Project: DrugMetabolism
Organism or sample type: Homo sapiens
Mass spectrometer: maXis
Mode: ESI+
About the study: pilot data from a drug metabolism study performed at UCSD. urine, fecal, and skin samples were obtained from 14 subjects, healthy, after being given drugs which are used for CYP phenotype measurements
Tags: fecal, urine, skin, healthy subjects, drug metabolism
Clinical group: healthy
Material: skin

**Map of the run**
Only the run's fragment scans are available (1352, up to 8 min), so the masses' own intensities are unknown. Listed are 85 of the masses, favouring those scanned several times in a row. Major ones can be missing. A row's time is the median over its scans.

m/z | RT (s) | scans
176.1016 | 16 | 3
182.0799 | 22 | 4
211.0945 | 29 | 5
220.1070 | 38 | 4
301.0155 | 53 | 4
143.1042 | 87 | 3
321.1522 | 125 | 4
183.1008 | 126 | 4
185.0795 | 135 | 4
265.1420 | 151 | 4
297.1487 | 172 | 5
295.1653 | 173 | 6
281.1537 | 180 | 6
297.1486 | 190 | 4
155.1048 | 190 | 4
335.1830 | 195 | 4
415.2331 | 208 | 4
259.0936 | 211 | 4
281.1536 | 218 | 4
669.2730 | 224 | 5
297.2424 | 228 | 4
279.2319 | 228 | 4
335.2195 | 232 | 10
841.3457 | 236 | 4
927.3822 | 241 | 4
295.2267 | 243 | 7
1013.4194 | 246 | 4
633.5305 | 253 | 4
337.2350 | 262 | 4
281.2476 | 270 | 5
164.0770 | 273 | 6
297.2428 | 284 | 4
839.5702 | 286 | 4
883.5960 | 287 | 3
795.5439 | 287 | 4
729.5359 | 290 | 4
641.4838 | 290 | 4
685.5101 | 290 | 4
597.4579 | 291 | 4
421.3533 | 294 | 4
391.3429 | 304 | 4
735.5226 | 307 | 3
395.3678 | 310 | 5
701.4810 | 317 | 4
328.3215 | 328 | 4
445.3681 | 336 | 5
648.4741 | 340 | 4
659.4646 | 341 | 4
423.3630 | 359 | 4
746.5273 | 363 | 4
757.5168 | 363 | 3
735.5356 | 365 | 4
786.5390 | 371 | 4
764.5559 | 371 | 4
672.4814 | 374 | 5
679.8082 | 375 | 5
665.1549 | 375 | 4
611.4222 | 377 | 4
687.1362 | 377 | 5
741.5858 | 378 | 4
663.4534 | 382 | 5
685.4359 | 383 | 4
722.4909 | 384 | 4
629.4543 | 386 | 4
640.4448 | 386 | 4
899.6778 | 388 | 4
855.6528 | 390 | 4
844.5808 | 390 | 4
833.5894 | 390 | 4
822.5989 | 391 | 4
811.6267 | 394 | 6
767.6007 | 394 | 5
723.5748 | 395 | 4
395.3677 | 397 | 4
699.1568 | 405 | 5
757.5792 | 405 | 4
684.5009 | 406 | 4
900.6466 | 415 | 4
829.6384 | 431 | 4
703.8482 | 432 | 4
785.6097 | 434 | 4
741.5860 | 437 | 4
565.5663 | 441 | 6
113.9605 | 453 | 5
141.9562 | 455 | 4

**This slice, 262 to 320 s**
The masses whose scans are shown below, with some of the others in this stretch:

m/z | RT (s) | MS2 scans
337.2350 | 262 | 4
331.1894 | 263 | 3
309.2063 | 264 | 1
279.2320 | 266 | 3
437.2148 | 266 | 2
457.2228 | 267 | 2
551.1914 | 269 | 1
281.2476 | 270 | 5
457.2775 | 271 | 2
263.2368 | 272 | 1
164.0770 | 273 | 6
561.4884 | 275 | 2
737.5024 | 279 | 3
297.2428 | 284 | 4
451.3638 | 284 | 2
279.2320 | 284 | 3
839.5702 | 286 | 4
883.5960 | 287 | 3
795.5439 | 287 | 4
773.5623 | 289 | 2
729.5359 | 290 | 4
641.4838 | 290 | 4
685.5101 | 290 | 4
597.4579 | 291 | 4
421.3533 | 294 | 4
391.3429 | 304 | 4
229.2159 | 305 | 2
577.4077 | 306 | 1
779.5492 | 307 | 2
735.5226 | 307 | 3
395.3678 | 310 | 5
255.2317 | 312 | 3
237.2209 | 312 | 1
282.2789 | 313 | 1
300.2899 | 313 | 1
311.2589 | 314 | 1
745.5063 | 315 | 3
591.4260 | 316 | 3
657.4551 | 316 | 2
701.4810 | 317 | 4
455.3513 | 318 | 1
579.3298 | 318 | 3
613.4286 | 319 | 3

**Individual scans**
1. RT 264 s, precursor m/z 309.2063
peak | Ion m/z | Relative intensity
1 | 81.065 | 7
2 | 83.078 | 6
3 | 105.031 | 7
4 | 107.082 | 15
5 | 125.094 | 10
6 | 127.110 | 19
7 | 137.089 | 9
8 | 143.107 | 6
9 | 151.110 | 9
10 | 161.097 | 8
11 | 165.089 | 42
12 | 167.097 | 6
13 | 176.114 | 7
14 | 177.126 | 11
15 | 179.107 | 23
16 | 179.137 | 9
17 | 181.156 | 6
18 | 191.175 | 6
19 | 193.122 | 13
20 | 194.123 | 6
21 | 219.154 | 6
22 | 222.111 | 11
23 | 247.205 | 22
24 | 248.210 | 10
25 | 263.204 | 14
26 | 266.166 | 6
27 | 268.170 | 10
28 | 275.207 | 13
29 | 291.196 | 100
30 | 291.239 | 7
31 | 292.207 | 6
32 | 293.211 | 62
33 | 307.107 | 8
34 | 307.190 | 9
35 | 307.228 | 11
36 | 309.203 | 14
Ion formula probably C18H29O4+.
Assigned peaks:
- m/z 105.031 C7H5O+
- m/z 125.094 C8H13O+
- m/z 127.110 C8H15O+
- m/z 143.107 C8H15O2+
- m/z 151.110 C10H15O+
- m/z 161.097 C11H13O+
- m/z 165.089 C10H13O2+
- m/z 177.126 C12H17O+
- m/z 179.107 C11H15O2+
- m/z 181.156 C12H21O+
- m/z 193.122 C12H17O2+
- m/z 247.205 C17H27O+ (loss of CH2O3)
- m/z 291.196 C18H27O3+ (loss of H2O)
- m/z 309.203 precursor

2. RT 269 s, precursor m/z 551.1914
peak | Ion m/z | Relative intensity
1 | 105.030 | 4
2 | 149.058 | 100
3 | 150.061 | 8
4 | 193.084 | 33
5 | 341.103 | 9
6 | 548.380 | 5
Ion C30H31O10+, likely [M+H]+ of C30H30O10; structure open.
Ranked candidates for C30H30O10 [M+H]+:
- O=C(OCCOCCOC(=O)c1ccccc1C(=O)OCCOCCOC(=O)c1ccccc1)c1ccccc1 (in silico) (0.22)
- none of these (0.78)
Assigned peaks:
- m/z 149.058 C9H9O2+
- m/z 193.084 C11H13O3+
- m/z 341.103 C19H17O6+

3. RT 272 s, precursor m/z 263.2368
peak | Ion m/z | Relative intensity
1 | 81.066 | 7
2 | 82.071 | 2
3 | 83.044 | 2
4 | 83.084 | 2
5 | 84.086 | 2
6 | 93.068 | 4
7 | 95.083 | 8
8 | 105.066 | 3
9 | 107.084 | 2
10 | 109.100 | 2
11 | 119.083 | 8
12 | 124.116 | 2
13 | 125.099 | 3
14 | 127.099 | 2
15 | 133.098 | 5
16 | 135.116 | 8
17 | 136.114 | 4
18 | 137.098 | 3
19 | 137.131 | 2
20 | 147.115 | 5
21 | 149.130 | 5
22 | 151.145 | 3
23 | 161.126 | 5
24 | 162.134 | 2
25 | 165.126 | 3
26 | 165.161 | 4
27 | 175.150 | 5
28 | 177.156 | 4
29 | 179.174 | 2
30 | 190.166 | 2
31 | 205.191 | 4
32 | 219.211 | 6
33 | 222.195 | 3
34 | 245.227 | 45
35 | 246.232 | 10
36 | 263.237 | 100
Ion formula C18H31O+; adduct and structure open.
Assigned peaks:
- m/z 83.084 C6H11+
- m/z 93.068 C7H9+
- m/z 107.084 C8H11+
- m/z 109.100 C8H13+
- m/z 135.116 C10H15+
- m/z 137.131 C10H17+
- m/z 147.115 C11H15+
- m/z 149.130 C11H17+
- m/z 165.126 C11H17O+ (loss of C7H14)
- m/z 219.211 C16H27+ (loss of C2H4O)
- m/z 245.227 C18H29+ (loss of H2O)
- m/z 263.237 precursor

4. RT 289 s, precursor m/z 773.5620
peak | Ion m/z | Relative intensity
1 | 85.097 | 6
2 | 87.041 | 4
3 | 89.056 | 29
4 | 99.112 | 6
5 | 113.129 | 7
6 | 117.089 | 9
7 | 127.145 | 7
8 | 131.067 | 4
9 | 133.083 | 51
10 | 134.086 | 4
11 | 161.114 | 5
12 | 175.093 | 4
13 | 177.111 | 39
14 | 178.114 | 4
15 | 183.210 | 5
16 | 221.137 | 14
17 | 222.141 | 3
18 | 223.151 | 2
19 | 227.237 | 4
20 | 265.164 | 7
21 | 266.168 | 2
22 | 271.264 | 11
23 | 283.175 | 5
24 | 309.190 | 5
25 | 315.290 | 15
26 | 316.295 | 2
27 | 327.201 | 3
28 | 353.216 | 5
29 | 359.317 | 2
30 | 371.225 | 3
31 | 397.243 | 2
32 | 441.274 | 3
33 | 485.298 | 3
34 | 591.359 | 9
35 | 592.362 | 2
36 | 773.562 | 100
Ion formula probably C39H81O14+. A better scan would help confirm this.

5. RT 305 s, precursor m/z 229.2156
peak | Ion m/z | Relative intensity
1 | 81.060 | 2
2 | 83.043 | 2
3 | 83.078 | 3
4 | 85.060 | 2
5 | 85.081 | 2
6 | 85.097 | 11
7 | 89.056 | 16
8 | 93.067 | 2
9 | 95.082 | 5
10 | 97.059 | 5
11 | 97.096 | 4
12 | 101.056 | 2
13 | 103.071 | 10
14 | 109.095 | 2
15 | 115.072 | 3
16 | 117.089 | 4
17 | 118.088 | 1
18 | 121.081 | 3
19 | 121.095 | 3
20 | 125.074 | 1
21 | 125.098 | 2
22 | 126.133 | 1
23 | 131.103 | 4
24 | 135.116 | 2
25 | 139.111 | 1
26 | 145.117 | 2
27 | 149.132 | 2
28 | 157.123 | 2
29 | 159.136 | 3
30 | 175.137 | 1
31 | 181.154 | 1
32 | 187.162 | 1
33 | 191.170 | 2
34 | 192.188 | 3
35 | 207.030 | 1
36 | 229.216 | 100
Ion formula C14H29O2+; adduct and structure open. A better scan would help confirm this.

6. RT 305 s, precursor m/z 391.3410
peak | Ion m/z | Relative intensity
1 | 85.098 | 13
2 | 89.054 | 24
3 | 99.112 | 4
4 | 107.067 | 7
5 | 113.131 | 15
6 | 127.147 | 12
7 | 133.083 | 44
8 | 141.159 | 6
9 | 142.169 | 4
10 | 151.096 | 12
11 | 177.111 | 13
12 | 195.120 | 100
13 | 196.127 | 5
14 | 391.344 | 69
Ion C22H47O5+, likely [M+H]+ of C22H46O5; structure open. A better scan would help confirm this.
Ranked candidates for C22H46O5 [M+H]+:
- 2-[2-[2-(2-tetradecoxyethoxy)ethoxy]ethoxy]ethanol, CCCCCCCCCCCCCCOCCOCCOCCOCCO (0.28)
- 2-[2-[2-(2-tetradecan-6-yloxyethoxy)ethoxy]ethoxy]ethanol, CCCCCCCCC(CCCCC)OCCOCCOCCOCCO (0.05)
- 2-[2-[2-(2-tetradecan-7-yloxyethoxy)ethoxy]ethoxy]ethanol, CCCCCCCC(CCCCCC)OCCOCCOCCOCCO (0.03)
- none of these (0.64)
Assigned peaks:
- m/z 113.131 C8H17+
- m/z 127.147 C9H19+
- m/z 151.096 C6H15O4+
- m/z 195.120 C8H19O5+
- m/z 391.344 precursor

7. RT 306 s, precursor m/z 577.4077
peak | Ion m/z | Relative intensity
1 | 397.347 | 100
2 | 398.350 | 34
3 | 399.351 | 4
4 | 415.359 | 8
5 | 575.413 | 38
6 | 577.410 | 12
Ion formula probably C34H57O7+. A better scan would help confirm this.
Ranked candidates for C34H56O7 [M+H]+:
- CC1CCC2(CC3CC4C5CCC6CC(OC7OC(CO)C(O)C(O)C7O)CCC6(C)C5CCC4(C)C3C2C)OC1 (0.16)
- CC(C)C(C)CCC(C)C1CCC2C3CC=C4CC(OC5OC(CO)C(O)C(O)C5O)CCC4(C)C3C(=O)CC12C (0.10)
- none of these (0.74)
Assigned peaks:
- m/z 397.347 C28H45O+
- m/z 415.359 C28H47O2+
- m/z 577.410 precursor

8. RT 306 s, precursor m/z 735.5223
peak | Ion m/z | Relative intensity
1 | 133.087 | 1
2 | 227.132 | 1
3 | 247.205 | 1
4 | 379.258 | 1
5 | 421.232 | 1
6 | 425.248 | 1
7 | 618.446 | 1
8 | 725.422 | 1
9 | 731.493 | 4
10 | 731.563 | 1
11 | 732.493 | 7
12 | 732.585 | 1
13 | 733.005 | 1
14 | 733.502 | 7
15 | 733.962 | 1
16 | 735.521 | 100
Ion formula probably C37H76NaO12+. Another ion of the same compound would help confirm this.

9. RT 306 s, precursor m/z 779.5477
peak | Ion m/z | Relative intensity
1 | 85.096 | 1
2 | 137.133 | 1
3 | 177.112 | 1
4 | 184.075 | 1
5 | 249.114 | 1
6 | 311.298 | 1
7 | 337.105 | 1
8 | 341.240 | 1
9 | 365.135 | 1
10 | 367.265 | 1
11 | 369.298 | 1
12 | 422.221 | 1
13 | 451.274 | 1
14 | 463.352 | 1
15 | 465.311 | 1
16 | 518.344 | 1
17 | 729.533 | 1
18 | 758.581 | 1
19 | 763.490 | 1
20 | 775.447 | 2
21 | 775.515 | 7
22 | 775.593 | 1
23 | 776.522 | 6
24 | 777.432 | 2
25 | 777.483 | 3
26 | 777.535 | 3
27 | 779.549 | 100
Ion formula probably C46H76NaO8+. A better scan would help confirm this.

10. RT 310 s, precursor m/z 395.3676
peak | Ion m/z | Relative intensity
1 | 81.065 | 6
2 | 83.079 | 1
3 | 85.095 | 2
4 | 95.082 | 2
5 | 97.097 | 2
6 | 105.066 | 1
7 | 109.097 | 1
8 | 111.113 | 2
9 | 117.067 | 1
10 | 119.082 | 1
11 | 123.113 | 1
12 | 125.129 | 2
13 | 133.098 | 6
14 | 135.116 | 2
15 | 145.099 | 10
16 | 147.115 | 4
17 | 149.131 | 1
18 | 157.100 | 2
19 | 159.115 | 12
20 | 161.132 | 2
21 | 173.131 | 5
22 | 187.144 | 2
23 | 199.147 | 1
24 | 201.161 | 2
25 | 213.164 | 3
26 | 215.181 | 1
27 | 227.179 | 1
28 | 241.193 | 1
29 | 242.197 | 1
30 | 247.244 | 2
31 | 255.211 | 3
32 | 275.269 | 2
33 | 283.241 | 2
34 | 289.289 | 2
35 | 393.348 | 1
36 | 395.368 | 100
Ion formula probably C29H47+.
Ranked candidates:
- Ikshusterol, CCC(CCC(C)C1CCC2C3C(O)C=C4CC(O)CCC4(C)C3CCC12C)C(C)C as [M+H-2H2O]+ (0.19)
- Stigmast-4-ene-3,6-diol, CCC(CCC(C)C1CCC2C3CC(O)C4=CC(O)CCC4(C)C3CCC12C)C(C)C as [M+H-2H2O]+ (0.04)
- CCC(CCC(C)C1CCC2C3C=CC4=CC=CCC4(C)C3CCC12C)C(C)C as [M+H]+ (0.04)
- none of these (0.73)
Assigned peaks:
- m/z 135.116 C10H15+
- m/z 147.115 C11H15+
- m/z 149.131 C11H17+
- m/z 157.100 C12H13+
- m/z 159.115 C12H15+
- m/z 161.132 C12H17+
- m/z 173.131 C13H17+
- m/z 199.147 C15H19+
- m/z 201.161 C15H21+
- m/z 213.164 C16H21+
- m/z 215.181 C16H23+
- m/z 227.179 C17H23+
- m/z 241.193 C18H25+
- m/z 255.211 C19H27+
- m/z 275.269 C20H35+
- m/z 283.241 C21H31+
- m/z 289.289 C21H37+
- m/z 395.368 precursor

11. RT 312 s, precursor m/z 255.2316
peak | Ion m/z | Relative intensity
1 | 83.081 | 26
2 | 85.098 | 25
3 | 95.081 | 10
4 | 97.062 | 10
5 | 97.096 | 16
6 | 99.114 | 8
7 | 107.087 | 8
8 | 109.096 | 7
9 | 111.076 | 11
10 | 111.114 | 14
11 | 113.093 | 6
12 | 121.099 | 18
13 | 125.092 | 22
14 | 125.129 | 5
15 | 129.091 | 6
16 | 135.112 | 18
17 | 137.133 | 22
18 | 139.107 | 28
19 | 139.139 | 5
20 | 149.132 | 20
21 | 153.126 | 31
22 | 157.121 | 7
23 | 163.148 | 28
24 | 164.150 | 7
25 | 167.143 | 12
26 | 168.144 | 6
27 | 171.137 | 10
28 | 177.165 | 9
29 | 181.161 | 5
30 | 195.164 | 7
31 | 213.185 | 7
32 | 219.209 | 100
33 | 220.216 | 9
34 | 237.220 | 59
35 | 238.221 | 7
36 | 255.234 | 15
Ion formula C16H31O2+; adduct and structure open.
Assigned peaks:
- m/z 121.099 C9H13+
- m/z 129.091 C7H13O2+
- m/z 137.133 C10H17+
- m/z 153.126 C10H17O+
- m/z 157.121 C9H17O2+ (loss of C7H14)
- m/z 167.143 C11H19O+ (loss of C5H12O)
- m/z 171.137 C10H19O2+ (loss of C6H12)
- m/z 177.165 C13H21+
- m/z 213.185 C13H25O2+ (loss of C3H6)
- m/z 219.209 C16H27+ (loss of 2 H2O)
- m/z 237.220 C16H29O+ (loss of H2O)

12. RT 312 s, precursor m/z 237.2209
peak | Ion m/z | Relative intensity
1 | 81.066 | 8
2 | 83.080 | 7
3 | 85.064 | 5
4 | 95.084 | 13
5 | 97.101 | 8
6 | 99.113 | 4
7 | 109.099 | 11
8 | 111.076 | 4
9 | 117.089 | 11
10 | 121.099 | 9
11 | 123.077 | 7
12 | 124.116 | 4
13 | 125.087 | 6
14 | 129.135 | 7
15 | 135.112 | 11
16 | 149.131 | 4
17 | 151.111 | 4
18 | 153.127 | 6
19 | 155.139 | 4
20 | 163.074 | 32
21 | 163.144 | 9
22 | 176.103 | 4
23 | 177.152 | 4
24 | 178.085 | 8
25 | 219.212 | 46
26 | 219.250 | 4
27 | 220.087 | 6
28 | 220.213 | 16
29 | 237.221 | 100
Ion C16H29O+, likely [M+H]+ of C16H28O; structure open.

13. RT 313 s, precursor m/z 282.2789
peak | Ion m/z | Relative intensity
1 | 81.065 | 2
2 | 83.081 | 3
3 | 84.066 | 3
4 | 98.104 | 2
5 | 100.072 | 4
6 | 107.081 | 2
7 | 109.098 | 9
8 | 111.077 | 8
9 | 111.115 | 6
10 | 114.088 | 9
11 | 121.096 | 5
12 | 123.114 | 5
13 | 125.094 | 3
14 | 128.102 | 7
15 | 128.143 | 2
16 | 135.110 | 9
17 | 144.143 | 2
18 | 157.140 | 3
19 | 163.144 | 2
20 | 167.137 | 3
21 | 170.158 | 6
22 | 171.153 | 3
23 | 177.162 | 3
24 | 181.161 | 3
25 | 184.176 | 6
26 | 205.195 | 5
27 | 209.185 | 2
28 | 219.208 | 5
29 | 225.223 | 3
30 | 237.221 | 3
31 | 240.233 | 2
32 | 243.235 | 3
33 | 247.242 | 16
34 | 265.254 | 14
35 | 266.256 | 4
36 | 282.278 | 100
Probably FA 18:1 amide, C18H35NO, as [M+H]+.

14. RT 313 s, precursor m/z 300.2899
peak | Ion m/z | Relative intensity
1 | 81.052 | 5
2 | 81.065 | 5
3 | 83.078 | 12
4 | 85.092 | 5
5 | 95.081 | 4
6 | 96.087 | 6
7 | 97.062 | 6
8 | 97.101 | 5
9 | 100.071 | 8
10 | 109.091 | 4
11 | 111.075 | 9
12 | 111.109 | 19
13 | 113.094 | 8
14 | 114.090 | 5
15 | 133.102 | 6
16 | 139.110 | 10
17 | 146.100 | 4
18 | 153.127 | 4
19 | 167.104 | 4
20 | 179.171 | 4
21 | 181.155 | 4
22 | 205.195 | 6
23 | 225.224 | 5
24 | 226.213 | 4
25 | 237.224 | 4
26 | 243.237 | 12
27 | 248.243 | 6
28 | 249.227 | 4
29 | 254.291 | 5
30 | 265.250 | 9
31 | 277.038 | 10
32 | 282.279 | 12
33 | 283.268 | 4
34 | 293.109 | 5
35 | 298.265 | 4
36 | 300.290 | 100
Ion formula probably C18H38NO2+.

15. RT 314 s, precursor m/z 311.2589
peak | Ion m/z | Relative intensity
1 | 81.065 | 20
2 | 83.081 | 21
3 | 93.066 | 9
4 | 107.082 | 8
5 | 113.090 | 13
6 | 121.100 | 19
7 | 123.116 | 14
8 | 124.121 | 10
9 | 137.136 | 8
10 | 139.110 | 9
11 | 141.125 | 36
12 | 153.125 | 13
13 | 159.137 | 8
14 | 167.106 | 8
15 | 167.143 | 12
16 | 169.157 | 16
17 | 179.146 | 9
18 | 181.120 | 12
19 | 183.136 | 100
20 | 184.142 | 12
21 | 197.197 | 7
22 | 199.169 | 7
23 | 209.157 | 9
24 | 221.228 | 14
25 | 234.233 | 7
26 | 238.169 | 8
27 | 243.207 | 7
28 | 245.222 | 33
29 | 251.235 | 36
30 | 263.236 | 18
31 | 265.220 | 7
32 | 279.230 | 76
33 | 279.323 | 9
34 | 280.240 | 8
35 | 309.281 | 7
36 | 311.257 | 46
Ion formula probably C19H35O3+.
Ranked candidates for C19H34O3 [M+H]+:
- 3-oxo-2-pentylcyclopentane-1-octanoic acid methyl ester, CCCCCC1C(=O)CCC1CCCCCCCC(=O)OC (0.12)
- methyl 7-(2-hexyl-5-oxocyclopentyl)heptanoate, CCCCCCC1CCC(=O)C1CCCCCCC(=O)OC (0.03)
- none of these (0.85)
Assigned peaks:
- m/z 121.100 C9H13+
- m/z 123.116 C9H15+
- m/z 139.110 C9H15O+
- m/z 141.125 C9H17O+
- m/z 159.137 C9H19O2+
- m/z 167.106 C10H15O2+
- m/z 167.143 C11H19O+
- m/z 169.157 C11H21O+
- m/z 181.120 C11H17O2+
- m/z 183.136 C11H19O2+
- m/z 199.169 C12H23O2+
- m/z 251.235 C17H31O+ (loss of C2H4O2)
- m/z 263.236 C18H31O+ (loss of CH4O2)
- m/z 279.230 C18H31O2+ (loss of CH4O)
- m/z 311.257 precursor

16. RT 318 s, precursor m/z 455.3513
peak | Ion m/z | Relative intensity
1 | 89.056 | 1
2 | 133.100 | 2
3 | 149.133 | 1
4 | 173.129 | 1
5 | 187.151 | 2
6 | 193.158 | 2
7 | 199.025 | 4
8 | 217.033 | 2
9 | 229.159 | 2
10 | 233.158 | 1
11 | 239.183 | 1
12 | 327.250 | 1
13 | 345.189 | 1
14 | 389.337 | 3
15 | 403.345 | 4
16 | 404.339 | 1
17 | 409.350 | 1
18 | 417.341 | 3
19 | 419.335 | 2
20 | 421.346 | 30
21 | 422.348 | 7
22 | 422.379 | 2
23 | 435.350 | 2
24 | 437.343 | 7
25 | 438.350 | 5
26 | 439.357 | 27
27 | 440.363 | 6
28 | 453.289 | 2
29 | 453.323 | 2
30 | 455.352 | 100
Ion formula C30H47O3+; adduct and structure open. A better scan would help confirm this.

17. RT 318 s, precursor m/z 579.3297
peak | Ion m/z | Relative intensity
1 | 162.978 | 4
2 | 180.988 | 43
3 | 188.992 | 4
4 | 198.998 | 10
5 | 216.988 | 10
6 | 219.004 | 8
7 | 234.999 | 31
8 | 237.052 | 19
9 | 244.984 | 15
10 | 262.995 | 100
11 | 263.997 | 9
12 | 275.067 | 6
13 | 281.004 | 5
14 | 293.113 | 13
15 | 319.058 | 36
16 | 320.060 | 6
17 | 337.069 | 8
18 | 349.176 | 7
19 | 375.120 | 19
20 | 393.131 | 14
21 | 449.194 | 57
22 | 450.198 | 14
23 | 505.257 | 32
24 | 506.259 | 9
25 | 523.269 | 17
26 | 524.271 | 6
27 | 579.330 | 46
Ion formula probably C28H52O10P+.
Assigned peaks:
- m/z 162.978 C4H4O5P+
- m/z 180.988 C4H6O6P+
- m/z 188.992 C6H6O5P+
- m/z 198.998 C4H8O7P+
- m/z 216.988 C7H6O6P+
- m/z 219.004 C7H8O6P+
- m/z 234.999 C7H8O7P+
- m/z 244.984 C8H6O7P+
- m/z 337.069 C12H18O9P+
- m/z 349.176 C16H30O6P+
- m/z 393.131 C16H26O9P+
- m/z 449.194 C20H34O9P+
- m/z 505.257 C24H42O9P+ (loss of C4H10O)
- m/z 523.269 C24H44O10P+ (loss of C4H8)
- m/z 579.330 precursor

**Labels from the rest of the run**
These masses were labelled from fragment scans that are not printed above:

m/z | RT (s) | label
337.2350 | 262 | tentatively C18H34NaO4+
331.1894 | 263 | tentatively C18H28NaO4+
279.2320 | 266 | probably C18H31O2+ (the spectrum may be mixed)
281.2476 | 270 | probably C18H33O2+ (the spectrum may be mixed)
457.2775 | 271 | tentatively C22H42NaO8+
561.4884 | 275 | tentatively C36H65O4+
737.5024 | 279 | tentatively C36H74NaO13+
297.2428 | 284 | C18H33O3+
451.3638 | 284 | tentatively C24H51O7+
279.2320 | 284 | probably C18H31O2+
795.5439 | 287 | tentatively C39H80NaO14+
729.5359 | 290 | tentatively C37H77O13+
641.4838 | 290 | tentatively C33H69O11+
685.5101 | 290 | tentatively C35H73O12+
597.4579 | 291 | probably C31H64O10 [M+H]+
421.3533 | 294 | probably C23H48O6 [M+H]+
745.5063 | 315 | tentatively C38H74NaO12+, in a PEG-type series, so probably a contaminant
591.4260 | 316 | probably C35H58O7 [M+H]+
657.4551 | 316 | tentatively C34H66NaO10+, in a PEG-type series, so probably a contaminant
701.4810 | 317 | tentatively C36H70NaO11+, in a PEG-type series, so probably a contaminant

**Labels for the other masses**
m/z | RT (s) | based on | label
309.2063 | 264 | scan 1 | tentatively C18H29O4+
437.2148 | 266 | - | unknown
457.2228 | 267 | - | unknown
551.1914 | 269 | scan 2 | probably C30H30O10 [M+H]+
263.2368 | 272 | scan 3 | C18H31O+
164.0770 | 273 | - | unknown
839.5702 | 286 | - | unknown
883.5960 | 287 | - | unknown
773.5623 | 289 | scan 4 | tentatively C39H81O14+
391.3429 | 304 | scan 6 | probably C22H46O5 [M+H]+
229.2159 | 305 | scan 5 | probably C14H29O2+
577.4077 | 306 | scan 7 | tentatively C34H57O7+
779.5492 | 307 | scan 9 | tentatively C46H76NaO8+
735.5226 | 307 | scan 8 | tentatively C37H76NaO12+
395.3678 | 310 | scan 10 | tentatively C29H47+
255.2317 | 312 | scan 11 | C16H31O2+
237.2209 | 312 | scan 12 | probably C16H28O [M+H]+
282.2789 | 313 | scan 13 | likely FA 18:1 amide, C18H35NO [M+H]+, usually a lab contaminant
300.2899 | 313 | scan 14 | tentatively C18H38NO2+
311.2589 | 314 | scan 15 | tentatively C19H35O3+
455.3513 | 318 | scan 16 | probably C30H47O3+
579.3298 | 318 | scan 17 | tentatively C28H52O10P+
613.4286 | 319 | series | likely an ethoxylated polymer, in a series 44.026 Da apart in neutral mass